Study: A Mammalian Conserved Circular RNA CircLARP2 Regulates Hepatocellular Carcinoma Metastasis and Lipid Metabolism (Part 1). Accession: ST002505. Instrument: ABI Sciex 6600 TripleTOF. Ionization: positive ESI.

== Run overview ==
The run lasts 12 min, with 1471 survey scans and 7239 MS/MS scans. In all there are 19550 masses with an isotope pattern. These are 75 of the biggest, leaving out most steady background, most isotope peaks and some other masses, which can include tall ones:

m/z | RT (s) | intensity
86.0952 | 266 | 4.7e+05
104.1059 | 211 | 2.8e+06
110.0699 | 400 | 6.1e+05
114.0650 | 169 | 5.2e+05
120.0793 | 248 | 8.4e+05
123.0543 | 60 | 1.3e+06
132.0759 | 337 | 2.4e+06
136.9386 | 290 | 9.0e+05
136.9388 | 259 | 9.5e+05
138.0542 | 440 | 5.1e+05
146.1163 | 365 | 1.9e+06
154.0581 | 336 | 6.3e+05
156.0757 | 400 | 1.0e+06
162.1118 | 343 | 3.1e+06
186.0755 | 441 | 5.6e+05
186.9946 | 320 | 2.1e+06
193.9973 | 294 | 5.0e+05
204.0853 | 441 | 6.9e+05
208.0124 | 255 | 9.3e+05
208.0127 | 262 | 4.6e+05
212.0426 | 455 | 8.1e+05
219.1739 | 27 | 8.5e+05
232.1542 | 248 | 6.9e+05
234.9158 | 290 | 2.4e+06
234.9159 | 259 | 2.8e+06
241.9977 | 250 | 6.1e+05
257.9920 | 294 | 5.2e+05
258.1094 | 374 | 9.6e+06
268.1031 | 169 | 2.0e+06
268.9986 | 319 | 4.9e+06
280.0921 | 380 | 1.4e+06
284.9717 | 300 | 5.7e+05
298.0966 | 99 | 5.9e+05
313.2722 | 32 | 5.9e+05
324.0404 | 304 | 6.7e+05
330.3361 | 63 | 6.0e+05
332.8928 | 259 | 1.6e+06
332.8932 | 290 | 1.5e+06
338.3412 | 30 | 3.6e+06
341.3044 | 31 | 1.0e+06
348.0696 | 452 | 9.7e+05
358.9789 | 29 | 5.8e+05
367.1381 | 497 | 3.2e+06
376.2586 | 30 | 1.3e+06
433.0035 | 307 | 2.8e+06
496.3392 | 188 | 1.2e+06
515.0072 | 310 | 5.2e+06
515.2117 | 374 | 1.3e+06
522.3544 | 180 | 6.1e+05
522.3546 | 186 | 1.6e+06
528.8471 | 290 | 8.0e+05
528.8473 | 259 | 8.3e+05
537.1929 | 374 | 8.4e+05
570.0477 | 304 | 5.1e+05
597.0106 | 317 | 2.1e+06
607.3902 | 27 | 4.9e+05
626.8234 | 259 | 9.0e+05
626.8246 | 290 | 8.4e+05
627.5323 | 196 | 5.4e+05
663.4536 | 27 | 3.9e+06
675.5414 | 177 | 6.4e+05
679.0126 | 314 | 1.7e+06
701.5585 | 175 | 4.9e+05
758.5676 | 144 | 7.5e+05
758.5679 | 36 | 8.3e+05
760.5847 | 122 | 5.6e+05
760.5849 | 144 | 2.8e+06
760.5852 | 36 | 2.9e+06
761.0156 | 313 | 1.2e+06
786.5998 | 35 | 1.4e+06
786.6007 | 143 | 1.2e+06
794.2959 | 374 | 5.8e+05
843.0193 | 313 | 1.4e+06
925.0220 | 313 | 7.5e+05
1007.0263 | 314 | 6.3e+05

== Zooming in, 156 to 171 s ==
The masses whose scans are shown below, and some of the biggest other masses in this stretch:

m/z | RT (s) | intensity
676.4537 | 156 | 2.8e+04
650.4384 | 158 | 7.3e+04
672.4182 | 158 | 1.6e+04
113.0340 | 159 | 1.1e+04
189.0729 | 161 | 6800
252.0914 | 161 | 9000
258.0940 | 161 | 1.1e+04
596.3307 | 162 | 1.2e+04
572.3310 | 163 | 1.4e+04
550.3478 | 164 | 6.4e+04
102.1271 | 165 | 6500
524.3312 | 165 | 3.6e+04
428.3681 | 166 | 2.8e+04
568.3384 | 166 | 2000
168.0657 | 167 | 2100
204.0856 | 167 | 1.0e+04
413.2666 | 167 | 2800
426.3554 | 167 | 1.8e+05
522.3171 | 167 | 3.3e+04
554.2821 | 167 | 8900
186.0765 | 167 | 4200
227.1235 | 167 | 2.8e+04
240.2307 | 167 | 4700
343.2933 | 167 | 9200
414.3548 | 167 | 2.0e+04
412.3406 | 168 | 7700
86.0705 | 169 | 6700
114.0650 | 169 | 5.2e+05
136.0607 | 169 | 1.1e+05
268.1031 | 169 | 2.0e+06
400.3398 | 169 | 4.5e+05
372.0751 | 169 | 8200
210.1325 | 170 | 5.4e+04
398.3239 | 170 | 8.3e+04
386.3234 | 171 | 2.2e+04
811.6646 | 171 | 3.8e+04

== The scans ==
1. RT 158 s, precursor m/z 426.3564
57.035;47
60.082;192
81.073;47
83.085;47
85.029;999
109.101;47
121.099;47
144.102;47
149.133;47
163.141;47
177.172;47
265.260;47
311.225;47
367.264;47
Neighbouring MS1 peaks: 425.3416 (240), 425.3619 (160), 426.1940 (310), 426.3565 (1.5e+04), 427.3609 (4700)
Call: Composition C25H48NO4+; not identified further. Likely class: Fatty Acyls.
Peak assignments:
  149.133 C11H17+
  144.102 C7H14NO2+
  109.101 C8H13+
  85.029 C4H5O2+
  83.085 C6H11+
  60.082 C3H10N+
  57.035 C3H5O+

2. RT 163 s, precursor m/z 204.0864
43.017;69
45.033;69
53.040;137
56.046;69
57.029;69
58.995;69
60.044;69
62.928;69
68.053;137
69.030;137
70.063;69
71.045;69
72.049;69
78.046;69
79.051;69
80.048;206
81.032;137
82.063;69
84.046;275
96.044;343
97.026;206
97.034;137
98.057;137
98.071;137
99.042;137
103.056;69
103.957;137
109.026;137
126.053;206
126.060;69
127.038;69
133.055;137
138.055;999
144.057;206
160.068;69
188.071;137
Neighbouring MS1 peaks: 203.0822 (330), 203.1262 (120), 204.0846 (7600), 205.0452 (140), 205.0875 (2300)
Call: Low-mass fragments fit 84.046 C4H6NO+, 60.044 C2H6NO+, 45.033 C2H5O+, 43.017 C2H3O+. Commonly read as 84.046 (glutamate or glutamine fragment), though other structures fit.

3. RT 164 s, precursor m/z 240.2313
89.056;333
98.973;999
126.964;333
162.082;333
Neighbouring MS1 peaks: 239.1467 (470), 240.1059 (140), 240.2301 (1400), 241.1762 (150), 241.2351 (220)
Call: Tentative composition C15H30NO+. A better scan would help confirm this. Much of the strong signal is not assigned to this ion.

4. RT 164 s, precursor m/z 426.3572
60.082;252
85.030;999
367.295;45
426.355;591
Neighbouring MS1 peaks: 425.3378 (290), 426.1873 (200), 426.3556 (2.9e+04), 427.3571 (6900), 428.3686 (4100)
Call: [M+H]+ of CAR 18:1, C25H47NO4; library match, given at the level the spectrum supports. Double-bond position and branching are not determined. Belongs to acylcarnitine.
Peak assignments:
  426.355 precursor
  60.082 C3H10N+

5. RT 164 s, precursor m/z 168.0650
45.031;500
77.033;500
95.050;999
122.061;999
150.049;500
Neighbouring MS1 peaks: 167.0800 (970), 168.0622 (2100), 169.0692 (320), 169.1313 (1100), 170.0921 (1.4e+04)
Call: Likely formula C8H9NO3 ([M+H]+, ion C8H10NO3+).
Peak assignments:
  122.061 C7H8NO+ (loss of CH2O2)
  95.050 C6H7O+ (loss of C2H3NO2)
Ranked candidates for C8H9NO3 [M+H]+:
  Pyridoxal, Cc1ncc(CO)c(C=O)c1O: 27%
  2-amino-2-phenoxyacetic acid, NC(Oc1ccccc1)C(=O)O: 4%
  something else: 69%

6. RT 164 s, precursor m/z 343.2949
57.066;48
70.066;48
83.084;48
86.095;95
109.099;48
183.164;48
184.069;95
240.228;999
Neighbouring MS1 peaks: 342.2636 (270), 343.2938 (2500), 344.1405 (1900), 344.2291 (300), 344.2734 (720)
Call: Tentative composition C19H39N2O3+. A better scan would help confirm this. Much of the strong signal is not assigned to this ion.

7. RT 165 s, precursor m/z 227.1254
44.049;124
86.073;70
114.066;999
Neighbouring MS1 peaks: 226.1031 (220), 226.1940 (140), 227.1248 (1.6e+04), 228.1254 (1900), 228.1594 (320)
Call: Composition C8H15N6O2+; not identified further.
Peak assignments:
  114.066 C4H8N3O+
  44.049 C2H6N+

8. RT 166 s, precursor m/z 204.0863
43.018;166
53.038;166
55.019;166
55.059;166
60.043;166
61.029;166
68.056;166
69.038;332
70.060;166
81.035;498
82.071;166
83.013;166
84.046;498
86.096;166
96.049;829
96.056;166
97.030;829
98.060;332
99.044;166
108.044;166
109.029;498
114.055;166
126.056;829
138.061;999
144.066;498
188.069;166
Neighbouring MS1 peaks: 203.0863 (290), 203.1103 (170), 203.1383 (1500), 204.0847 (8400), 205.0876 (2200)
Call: Losses from the precursor: C2H4O2 to 144.066. Low-mass fragments fit 144.066 C6H10NO3+, 114.055 C5H8NO2+, 86.096 C5H12N+, 84.046 C4H6NO+, 83.013 C4H3O2+, 61.029 C2H5O2+, 53.038 C4H5+, 43.018 C2H3O+. Commonly read as 86.096 (leucine or isoleucine immonium), 84.046 (glutamate or glutamine fragment), though other structures fit.

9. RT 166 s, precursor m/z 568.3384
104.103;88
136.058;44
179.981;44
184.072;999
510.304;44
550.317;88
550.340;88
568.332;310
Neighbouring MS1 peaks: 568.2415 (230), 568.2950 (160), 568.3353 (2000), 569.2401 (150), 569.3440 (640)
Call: Tentatively the lipid LPC 22:6 (C30H50NO7P, [M+H]+). A better scan would help confirm this.
Peak assignments:
  184.072 C5H15NO4P+

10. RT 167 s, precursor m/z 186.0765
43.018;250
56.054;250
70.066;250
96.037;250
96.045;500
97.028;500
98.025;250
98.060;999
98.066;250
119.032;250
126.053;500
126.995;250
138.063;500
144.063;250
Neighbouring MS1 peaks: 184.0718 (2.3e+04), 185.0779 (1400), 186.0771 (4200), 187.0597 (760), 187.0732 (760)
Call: Tentative composition C8H12NO4+.
Peak assignments:
  98.060 C5H8NO+ (loss of C3H4O3)
  98.025 C4H4NO2+ (loss of C4H8O2)
  97.028 C5H5O2+ (loss of C3H7NO2)
  96.045 C5H6NO+ (loss of C3H6O3)
  70.066 C4H8N+
  43.018 C2H3O+

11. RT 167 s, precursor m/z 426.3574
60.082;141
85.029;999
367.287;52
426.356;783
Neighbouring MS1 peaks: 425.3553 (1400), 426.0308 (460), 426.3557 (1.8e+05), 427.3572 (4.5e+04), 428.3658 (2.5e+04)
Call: Composition C25H48NO4+; not identified further. Likely class: Fatty Acyls.
Peak assignments:
  426.356 precursor
  85.029 C4H5O2+
  60.082 C3H10N+

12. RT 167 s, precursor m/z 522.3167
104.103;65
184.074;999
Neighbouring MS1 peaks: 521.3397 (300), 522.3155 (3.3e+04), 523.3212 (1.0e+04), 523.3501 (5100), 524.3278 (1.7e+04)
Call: Ranked ion formulas (unconfirmed): C25H49NO8P+ 0.14.

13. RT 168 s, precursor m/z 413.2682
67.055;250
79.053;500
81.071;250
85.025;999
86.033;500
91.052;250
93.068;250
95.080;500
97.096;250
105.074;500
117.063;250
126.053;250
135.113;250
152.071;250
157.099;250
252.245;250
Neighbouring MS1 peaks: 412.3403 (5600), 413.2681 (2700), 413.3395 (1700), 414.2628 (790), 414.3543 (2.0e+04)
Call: Low-mass fragments fit 81.071 C6H9+, 67.055 C5H7+.

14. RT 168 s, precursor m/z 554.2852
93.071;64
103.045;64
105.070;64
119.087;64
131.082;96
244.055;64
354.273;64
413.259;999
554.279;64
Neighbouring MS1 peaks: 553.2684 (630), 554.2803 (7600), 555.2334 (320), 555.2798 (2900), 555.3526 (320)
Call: Low-mass fragments fit 105.070 C8H9+, 93.071 C7H9+.

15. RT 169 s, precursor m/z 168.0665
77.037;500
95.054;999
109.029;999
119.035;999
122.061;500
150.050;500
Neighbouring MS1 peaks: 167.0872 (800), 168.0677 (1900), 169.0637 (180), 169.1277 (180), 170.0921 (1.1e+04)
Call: Likely formula C8H9NO3 ([M+H]+, ion C8H10NO3+). A better scan would help confirm this.
Peak assignments:
  122.061 C7H8NO+ (loss of CH2O2)
  109.029 C6H5O2+ (loss of C2H5NO)
Ranked candidates for C8H9NO3 [M+H]+:
  Pyridoxal, Cc1ncc(CO)c(C=O)c1O: 25%
  2-amino-2-phenoxyacetic acid, NC(Oc1ccccc1)C(=O)O: 4%
  something else: 71%

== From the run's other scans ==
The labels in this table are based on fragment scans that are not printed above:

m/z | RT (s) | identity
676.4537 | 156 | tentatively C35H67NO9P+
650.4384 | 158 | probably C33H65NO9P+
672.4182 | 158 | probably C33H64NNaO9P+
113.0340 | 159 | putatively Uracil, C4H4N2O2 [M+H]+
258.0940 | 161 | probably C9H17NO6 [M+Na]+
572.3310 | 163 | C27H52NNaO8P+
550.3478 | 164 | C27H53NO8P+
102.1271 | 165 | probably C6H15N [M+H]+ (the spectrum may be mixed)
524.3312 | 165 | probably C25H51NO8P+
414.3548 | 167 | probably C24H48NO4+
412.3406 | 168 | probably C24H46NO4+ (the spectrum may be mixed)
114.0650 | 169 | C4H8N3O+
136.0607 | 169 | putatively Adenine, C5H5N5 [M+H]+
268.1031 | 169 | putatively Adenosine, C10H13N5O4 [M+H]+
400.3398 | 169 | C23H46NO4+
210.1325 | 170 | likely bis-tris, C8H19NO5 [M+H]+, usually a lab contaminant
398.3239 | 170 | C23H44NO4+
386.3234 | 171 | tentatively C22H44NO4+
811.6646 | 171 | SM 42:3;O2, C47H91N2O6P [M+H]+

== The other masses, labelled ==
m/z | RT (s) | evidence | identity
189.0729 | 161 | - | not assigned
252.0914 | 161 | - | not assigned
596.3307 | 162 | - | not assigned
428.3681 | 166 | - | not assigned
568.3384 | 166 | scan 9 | tentatively LPC 22:6, C30H50NO7P [M+H]+
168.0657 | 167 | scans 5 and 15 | probably C8H9NO3 [M+H]+
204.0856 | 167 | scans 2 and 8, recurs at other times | not assigned (perhaps background, or a peak's tail)
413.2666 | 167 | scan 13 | not assigned
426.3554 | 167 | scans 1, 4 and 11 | putatively CAR 18:1, C25H47NO4 [M+H]+
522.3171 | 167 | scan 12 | not assigned
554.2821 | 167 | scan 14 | not assigned
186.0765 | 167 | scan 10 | tentatively C8H12NO4+
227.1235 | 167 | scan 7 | C8H15N6O2+
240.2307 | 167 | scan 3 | tentatively C15H30NO+ (the spectrum may be mixed)
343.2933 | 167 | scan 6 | tentatively C19H39N2O3+ (the spectrum may be mixed)
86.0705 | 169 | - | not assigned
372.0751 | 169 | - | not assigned